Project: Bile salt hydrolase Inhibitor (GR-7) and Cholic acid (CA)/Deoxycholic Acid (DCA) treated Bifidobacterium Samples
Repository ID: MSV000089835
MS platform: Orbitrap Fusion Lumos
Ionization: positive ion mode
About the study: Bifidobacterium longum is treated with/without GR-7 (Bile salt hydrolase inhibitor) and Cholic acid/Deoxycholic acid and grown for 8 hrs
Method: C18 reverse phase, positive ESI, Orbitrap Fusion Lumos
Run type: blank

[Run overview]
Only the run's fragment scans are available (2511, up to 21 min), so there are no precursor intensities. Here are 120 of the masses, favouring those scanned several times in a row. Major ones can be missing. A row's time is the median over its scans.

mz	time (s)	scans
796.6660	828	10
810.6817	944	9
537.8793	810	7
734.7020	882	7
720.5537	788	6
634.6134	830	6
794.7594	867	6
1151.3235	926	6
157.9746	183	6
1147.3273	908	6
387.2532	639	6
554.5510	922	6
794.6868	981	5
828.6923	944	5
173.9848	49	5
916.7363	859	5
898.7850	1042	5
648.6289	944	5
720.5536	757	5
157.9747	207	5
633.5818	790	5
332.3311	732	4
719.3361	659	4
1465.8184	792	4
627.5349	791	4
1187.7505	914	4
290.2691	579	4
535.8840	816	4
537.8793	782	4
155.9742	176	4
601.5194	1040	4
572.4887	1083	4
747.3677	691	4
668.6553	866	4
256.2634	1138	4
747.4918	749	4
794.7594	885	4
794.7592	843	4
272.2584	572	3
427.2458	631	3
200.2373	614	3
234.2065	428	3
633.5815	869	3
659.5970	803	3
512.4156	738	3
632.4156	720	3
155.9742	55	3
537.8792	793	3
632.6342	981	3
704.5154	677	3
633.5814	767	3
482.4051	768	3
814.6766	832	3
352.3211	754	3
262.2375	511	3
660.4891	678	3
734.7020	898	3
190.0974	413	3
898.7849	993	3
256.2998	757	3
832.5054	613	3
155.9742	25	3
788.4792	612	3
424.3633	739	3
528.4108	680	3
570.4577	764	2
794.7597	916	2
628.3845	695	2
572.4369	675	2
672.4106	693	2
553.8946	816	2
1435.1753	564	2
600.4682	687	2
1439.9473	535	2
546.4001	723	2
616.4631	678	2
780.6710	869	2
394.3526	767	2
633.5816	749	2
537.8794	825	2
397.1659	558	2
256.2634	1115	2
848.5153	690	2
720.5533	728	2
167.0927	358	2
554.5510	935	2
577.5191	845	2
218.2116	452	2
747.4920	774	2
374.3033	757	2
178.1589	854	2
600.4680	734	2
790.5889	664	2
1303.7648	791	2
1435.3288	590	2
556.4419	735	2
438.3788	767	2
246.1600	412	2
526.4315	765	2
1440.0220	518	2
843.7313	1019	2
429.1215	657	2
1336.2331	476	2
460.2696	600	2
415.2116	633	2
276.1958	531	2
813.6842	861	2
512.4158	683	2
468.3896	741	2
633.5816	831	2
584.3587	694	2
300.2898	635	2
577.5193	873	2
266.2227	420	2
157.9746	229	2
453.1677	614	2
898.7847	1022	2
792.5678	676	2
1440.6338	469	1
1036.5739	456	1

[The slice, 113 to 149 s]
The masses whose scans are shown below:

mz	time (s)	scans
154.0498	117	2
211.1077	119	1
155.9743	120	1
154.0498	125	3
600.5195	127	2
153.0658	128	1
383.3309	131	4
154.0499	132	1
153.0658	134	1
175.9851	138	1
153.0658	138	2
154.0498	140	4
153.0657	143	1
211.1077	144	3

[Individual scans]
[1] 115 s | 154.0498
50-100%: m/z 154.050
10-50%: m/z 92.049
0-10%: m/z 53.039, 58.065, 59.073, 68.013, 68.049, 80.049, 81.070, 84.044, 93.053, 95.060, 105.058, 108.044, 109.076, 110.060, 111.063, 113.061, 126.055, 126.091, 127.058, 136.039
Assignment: Likely formula C7H7NO3 ([M+H]+, ion C7H8NO3+).
Peak assignments: 53.039 = C4H5+; 68.013 = C3H2NO+; 68.049 = C4H6N+; 80.049 = C5H6N+; 84.044 = C4H6NO+; 92.049 = C6H6N+; 108.044 = C6H6NO+; 110.060 = C6H8NO+; 126.055 = C6H8NO2+; 136.039 = C7H6NO2+; 154.050 = C7H8NO3+ (precursor)

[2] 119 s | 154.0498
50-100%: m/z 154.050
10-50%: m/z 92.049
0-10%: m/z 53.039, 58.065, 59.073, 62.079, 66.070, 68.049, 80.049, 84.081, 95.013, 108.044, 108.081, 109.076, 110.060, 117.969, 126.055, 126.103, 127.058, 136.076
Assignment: Likely formula C7H7NO3 ([M+H]+, ion C7H8NO3+).
Peak assignments: 53.039 = C4H5+; 68.049 = C4H6N+; 80.049 = C5H6N+; 92.049 = C6H6N+; 95.013 = C5H3O2+; 108.044 = C6H6NO+; 110.060 = C6H8NO+; 126.055 = C6H8NO2+; 154.050 = C7H8NO3+ (precursor)

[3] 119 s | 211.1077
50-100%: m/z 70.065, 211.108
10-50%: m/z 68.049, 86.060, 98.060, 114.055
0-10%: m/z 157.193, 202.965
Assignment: Likely formula C10H14N2O3 ([M+H]+, ion C10H15N2O3+). Likely class: Carboxylic acids and derivatives.
Candidates for C10H14N2O3 [M+H]+, with the chance of each: Cyclic-Pro-hyp, O=C1C2CC(O)CN2C(=O)C2CCCN12, p=0.35; other, p=0.65
Peak assignments: 68.049 = C4H6N+; 70.065 = C4H8N+; 86.060 = C4H8NO+; 98.060 = C5H8NO+; 114.055 = C5H8NO2+; 211.108 = C10H15N2O3+ (precursor)

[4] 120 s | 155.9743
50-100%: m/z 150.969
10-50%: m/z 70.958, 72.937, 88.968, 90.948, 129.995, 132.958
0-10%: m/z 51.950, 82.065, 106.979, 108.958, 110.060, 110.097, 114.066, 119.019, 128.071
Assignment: Likely inorganic or metal-containing ion.

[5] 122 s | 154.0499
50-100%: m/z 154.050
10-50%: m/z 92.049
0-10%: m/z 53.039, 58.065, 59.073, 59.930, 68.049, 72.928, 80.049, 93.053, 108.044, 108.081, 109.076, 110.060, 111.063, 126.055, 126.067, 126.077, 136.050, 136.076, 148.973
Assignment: Likely formula C7H7NO3 ([M+H]+, ion C7H8NO3+).
Peak assignments: 53.039 = C4H5+; 68.049 = C4H6N+; 80.049 = C5H6N+; 92.049 = C6H6N+; 108.044 = C6H6NO+; 110.060 = C6H8NO+; 126.055 = C6H8NO2+; 154.050 = C7H8NO3+ (precursor)

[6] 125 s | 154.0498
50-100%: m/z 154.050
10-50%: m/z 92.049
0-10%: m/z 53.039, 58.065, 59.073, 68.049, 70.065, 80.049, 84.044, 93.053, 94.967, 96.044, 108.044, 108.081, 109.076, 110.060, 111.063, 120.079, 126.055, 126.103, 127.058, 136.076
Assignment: Likely formula C7H7NO3 ([M+H]+, ion C7H8NO3+).
Peak assignments: 53.039 = C4H5+; 68.049 = C4H6N+; 70.065 = C4H8N+; 80.049 = C5H6N+; 84.044 = C4H6NO+; 92.049 = C6H6N+; 96.044 = C5H6NO+; 108.044 = C6H6NO+; 110.060 = C6H8NO+; 126.055 = C6H8NO2+; 154.050 = C7H8NO3+ (precursor)

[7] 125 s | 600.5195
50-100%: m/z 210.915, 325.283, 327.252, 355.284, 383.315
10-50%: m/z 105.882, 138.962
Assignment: Likely formula C35H66O6 ([M+NH4]+, ion C35H70NO6+). Likely class: Glycerolipids.
Peak assignments: 327.252 = C19H35O4+; 355.284 = C21H39O4+; 383.315 = C23H43O4+

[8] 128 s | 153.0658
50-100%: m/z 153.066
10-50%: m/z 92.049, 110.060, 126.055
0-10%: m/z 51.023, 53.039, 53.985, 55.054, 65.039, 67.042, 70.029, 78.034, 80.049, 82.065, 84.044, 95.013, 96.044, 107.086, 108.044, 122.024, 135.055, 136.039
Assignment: N1-Methyl-2-pyridone-5-carboxamide, Cn1cc(C(N)=O)ccc1=O or a close isomer (C7H8N2O2, [M+H]+). Likely class: Pyridines and derivatives.
Candidates for C7H8N2O2 [M+H]+, with the chance of each: N1-Methyl-2-pyridone-5-carboxamide, Cn1cc(C(N)=O)ccc1=O, p=0.48; other, p=0.52
Peak assignments: 51.023 = C4H3+; 53.039 = C4H5+; 65.039 = C5H5+; 70.029 = C3H4NO+; 78.034 = C5H4N+; 80.049 = C5H6N+; 82.065 = C5H8N+; 84.044 = C4H6NO+; 92.049 = C6H6N+; 95.013 = C5H3O2+; 96.044 = C5H6NO+; 108.044 = C6H6NO+; 110.060 = C6H8NO+; 122.024 = C6H4NO2+; 126.055 = C6H8NO2+; 135.055 = C7H7N2O+; 136.039 = C7H6NO2+; 153.066 = C7H9N2O2+ (precursor)

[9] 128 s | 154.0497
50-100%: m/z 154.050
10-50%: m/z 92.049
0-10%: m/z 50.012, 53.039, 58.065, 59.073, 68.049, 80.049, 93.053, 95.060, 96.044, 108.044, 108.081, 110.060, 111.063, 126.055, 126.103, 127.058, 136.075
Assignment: Likely formula C7H7NO3 ([M+H]+, ion C7H8NO3+).
Peak assignments: 53.039 = C4H5+; 68.049 = C4H6N+; 80.049 = C5H6N+; 92.049 = C6H6N+; 96.044 = C5H6NO+; 108.044 = C6H6NO+; 110.060 = C6H8NO+; 126.055 = C6H8NO2+; 154.050 = C7H8NO3+ (precursor)

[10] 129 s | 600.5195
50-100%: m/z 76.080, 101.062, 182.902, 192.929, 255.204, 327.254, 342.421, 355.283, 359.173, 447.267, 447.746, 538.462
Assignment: Ion formula probably C35H70NO6+. Much of the strong signal is not assigned to this ion.

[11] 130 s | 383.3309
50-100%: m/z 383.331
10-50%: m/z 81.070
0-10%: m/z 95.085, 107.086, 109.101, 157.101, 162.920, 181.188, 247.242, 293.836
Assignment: Ion formula C27H43O+; adduct and structure open. Likely class: Steroids and steroid derivatives.
Peak assignments: 81.070 = C6H9+; 95.085 = C7H11+; 107.086 = C8H11+; 109.101 = C8H13+; 157.101 = C12H13+; 247.242 = C18H31+; 383.331 = C27H43O+ (precursor)

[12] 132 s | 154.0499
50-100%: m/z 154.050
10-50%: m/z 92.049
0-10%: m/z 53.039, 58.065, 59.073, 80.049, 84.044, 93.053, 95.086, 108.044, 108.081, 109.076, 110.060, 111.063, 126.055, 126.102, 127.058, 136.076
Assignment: Likely formula C7H7NO3 ([M+H]+, ion C7H8NO3+).
Peak assignments: 53.039 = C4H5+; 80.049 = C5H6N+; 84.044 = C4H6NO+; 92.049 = C6H6N+; 108.044 = C6H6NO+; 110.060 = C6H8NO+; 126.055 = C6H8NO2+; 154.050 = C7H8NO3+ (precursor)

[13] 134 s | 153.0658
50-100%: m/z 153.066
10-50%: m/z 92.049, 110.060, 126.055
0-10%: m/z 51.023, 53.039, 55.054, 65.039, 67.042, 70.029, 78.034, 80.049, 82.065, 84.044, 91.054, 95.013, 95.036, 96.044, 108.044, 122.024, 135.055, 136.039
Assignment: N1-Methyl-2-pyridone-5-carboxamide, Cn1cc(C(N)=O)ccc1=O or a close isomer (C7H8N2O2, [M+H]+). Likely class: Pyridines and derivatives.
Candidates for C7H8N2O2 [M+H]+, with the chance of each: N1-Methyl-2-pyridone-5-carboxamide, Cn1cc(C(N)=O)ccc1=O, p=0.48; other, p=0.52
Peak assignments: 51.023 = C4H3+; 53.039 = C4H5+; 65.039 = C5H5+; 70.029 = C3H4NO+; 78.034 = C5H4N+; 80.049 = C5H6N+; 82.065 = C5H8N+; 84.044 = C4H6NO+; 92.049 = C6H6N+; 96.044 = C5H6NO+; 108.044 = C6H6NO+; 110.060 = C6H8NO+; 122.024 = C6H4NO2+; 126.055 = C6H8NO2+; 135.055 = C7H7N2O+; 136.039 = C7H6NO2+; 153.066 = C7H9N2O2+ (precursor)

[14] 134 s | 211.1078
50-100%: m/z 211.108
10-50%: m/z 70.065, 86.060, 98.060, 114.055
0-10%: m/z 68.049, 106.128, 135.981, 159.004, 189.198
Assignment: Likely formula C10H14N2O3 ([M+H]+, ion C10H15N2O3+). Likely class: Carboxylic acids and derivatives.
Candidates for C10H14N2O3 [M+H]+, with the chance of each: Cyclic-Pro-hyp, O=C1C2CC(O)CN2C(=O)C2CCCN12, p=0.35; other, p=0.65
Peak assignments: 68.049 = C4H6N+; 70.065 = C4H8N+; 86.060 = C4H8NO+; 98.060 = C5H8NO+; 114.055 = C5H8NO2+; 211.108 = C10H15N2O3+ (precursor)

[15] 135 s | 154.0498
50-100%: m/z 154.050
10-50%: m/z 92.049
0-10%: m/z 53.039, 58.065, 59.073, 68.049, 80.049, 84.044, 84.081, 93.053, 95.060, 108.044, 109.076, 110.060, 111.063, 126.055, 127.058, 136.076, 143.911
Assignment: Likely formula C7H7NO3 ([M+H]+, ion C7H8NO3+).
Peak assignments: 53.039 = C4H5+; 68.049 = C4H6N+; 80.049 = C5H6N+; 84.044 = C4H6NO+; 92.049 = C6H6N+; 108.044 = C6H6NO+; 110.060 = C6H8NO+; 126.055 = C6H8NO2+; 154.050 = C7H8NO3+ (precursor)

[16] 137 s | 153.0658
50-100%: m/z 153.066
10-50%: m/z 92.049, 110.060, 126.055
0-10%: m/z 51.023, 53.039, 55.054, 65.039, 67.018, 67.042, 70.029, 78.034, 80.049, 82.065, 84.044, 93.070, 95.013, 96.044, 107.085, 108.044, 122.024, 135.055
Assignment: N1-Methyl-2-pyridone-5-carboxamide, Cn1cc(C(N)=O)ccc1=O or a close isomer (C7H8N2O2, [M+H]+). Likely class: Pyridines and derivatives.
Candidates for C7H8N2O2 [M+H]+, with the chance of each: N1-Methyl-2-pyridone-5-carboxamide, Cn1cc(C(N)=O)ccc1=O, p=0.48; other, p=0.52
Peak assignments: 51.023 = C4H3+; 53.039 = C4H5+; 55.054 = C4H7+; 65.039 = C5H5+; 70.029 = C3H4NO+; 78.034 = C5H4N+; 80.049 = C5H6N+; 82.065 = C5H8N+; 84.044 = C4H6NO+; 92.049 = C6H6N+; 95.013 = C5H3O2+; 96.044 = C5H6NO+; 108.044 = C6H6NO+; 110.060 = C6H8NO+; 122.024 = C6H4NO2+; 126.055 = C6H8NO2+; 135.055 = C7H7N2O+; 153.066 = C7H9N2O2+ (precursor)

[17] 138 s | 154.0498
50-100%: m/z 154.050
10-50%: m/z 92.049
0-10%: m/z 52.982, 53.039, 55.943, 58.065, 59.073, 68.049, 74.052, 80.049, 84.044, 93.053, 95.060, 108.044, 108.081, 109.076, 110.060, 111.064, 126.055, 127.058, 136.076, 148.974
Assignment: Likely formula C7H7NO3 ([M+H]+, ion C7H8NO3+).
Peak assignments: 53.039 = C4H5+; 68.049 = C4H6N+; 80.049 = C5H6N+; 84.044 = C4H6NO+; 92.049 = C6H6N+; 108.044 = C6H6NO+; 110.060 = C6H8NO+; 126.055 = C6H8NO2+; 154.050 = C7H8NO3+ (precursor)

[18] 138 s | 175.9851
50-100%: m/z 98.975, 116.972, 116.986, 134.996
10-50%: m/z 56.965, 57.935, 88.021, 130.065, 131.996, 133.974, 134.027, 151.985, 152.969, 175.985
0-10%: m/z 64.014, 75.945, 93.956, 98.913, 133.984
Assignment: Likely inorganic or metal-containing ion.

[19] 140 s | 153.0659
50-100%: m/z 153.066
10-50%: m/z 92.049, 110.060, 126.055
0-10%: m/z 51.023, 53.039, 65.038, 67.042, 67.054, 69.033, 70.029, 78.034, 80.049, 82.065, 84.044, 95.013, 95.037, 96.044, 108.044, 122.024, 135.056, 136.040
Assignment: N1-Methyl-2-pyridone-5-carboxamide, Cn1cc(C(N)=O)ccc1=O or a close isomer (C7H8N2O2, [M+H]+). Likely class: Pyridines and derivatives.
Candidates for C7H8N2O2 [M+H]+, with the chance of each: N1-Methyl-2-pyridone-5-carboxamide, Cn1cc(C(N)=O)ccc1=O, p=0.48; other, p=0.52
Peak assignments: 51.023 = C4H3+; 53.039 = C4H5+; 65.038 = C5H5+; 69.033 = C4H5O+; 70.029 = C3H4NO+; 78.034 = C5H4N+; 80.049 = C5H6N+; 82.065 = C5H8N+; 84.044 = C4H6NO+; 92.049 = C6H6N+; 95.013 = C5H3O2+; 96.044 = C5H6NO+; 108.044 = C6H6NO+; 110.060 = C6H8NO+; 122.024 = C6H4NO2+; 126.055 = C6H8NO2+; 135.056 = C7H7N2O+; 153.066 = C7H9N2O2+ (precursor)

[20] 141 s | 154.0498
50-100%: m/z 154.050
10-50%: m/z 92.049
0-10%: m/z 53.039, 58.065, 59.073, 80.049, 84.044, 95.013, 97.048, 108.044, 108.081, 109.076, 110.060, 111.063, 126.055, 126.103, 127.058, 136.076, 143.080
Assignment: Likely formula C7H7NO3 ([M+H]+, ion C7H8NO3+).
Peak assignments: 53.039 = C4H5+; 80.049 = C5H6N+; 84.044 = C4H6NO+; 92.049 = C6H6N+; 95.013 = C5H3O2+; 108.044 = C6H6NO+; 110.060 = C6H8NO+; 126.055 = C6H8NO2+; 154.050 = C7H8NO3+ (precursor)

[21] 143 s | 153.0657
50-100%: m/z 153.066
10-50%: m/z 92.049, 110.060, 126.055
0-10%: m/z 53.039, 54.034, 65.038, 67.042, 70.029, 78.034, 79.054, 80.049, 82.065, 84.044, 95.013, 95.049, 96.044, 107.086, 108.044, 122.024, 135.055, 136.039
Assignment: N1-Methyl-2-pyridone-5-carboxamide, Cn1cc(C(N)=O)ccc1=O or a close isomer (C7H8N2O2, [M+H]+). Likely class: Pyridines and derivatives.
Candidates for C7H8N2O2 [M+H]+, with the chance of each: N1-Methyl-2-pyridone-5-carboxamide, Cn1cc(C(N)=O)ccc1=O, p=0.48; other, p=0.52
Peak assignments: 53.039 = C4H5+; 65.038 = C5H5+; 70.029 = C3H4NO+; 78.034 = C5H4N+; 80.049 = C5H6N+; 82.065 = C5H8N+; 84.044 = C4H6NO+; 92.049 = C6H6N+; 95.013 = C5H3O2+; 96.044 = C5H6NO+; 108.044 = C6H6NO+; 110.060 = C6H8NO+; 122.024 = C6H4NO2+; 126.055 = C6H8NO2+; 135.055 = C7H7N2O+; 153.066 = C7H9N2O2+ (precursor)

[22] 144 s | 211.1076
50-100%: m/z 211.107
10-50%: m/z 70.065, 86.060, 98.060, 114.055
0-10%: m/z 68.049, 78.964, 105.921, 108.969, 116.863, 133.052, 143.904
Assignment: Likely formula C10H14N2O3 ([M+H]+, ion C10H15N2O3+). Likely class: Carboxylic acids and derivatives.
Candidates for C10H14N2O3 [M+H]+, with the chance of each: Cyclic-Pro-hyp, O=C1C2CC(O)CN2C(=O)C2CCCN12, p=0.34; other, p=0.66
Peak assignments: 68.049 = C4H6N+; 70.065 = C4H8N+; 86.060 = C4H8NO+; 98.060 = C5H8NO+; 114.055 = C5H8NO2+; 133.052 = C8H7NO+•; 211.107 = C10H15N2O3+ (precursor)

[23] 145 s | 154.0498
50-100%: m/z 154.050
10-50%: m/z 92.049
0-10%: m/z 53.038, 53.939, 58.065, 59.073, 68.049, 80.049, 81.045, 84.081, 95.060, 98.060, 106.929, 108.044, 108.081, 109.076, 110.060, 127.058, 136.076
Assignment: Likely formula C7H7NO3 ([M+H]+, ion C7H8NO3+).
Peak assignments: 53.038 = C4H5+; 68.049 = C4H6N+; 80.049 = C5H6N+; 92.049 = C6H6N+; 98.060 = C5H8NO+; 108.044 = C6H6NO+; 110.060 = C6H8NO+; 154.050 = C7H8NO3+ (precursor)

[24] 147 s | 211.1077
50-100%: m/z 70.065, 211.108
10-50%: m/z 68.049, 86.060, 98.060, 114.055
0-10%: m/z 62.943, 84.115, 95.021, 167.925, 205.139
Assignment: Likely formula C10H14N2O3 ([M+H]+, ion C10H15N2O3+). Likely class: Carboxylic acids and derivatives.
Candidates for C10H14N2O3 [M+H]+, with the chance of each: Cyclic-Pro-hyp, O=C1C2CC(O)CN2C(=O)C2CCCN12, p=0.35; other, p=0.65
Peak assignments: 68.049 = C4H6N+; 70.065 = C4H8N+; 86.060 = C4H8NO+; 98.060 = C5H8NO+; 114.055 = C5H8NO2+; 211.108 = C10H15N2O3+ (precursor)

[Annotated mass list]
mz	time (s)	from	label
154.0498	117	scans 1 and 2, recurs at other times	probably C7H7NO3 [M+H]+ (perhaps background, or a peak's tail)
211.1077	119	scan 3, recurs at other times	probably C10H14N2O3 [M+H]+ (perhaps background, or a peak's tail)
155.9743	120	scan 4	probably an inorganic or metal-containing ion
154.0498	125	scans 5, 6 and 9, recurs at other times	probably C7H7NO3 [M+H]+ (perhaps background, or a peak's tail)
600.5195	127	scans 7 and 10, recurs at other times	probably C35H66O6 [M+NH4]+ (perhaps background, or a peak's tail)
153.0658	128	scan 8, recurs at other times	N1-Methyl-2-pyridone-5-carboxamide or an isomer, C7H8N2O2 [M+H]+ (perhaps background, or a peak's tail)
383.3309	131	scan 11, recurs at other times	C27H43O+ (perhaps background, or a peak's tail)
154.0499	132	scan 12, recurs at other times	probably C7H7NO3 [M+H]+ (perhaps background, or a peak's tail)
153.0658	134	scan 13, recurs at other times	N1-Methyl-2-pyridone-5-carboxamide or an isomer, C7H8N2O2 [M+H]+ (perhaps background, or a peak's tail)
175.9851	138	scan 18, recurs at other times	probably an inorganic or metal-containing ion (perhaps background, or a peak's tail)
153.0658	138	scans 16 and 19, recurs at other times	N1-Methyl-2-pyridone-5-carboxamide or an isomer, C7H8N2O2 [M+H]+ (perhaps background, or a peak's tail)
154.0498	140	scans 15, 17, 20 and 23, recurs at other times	probably C7H7NO3 [M+H]+ (perhaps background, or a peak's tail)
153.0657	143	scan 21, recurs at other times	N1-Methyl-2-pyridone-5-carboxamide or an isomer, C7H8N2O2 [M+H]+ (perhaps background, or a peak's tail)
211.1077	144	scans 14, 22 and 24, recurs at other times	probably C10H14N2O3 [M+H]+ (perhaps background, or a peak's tail)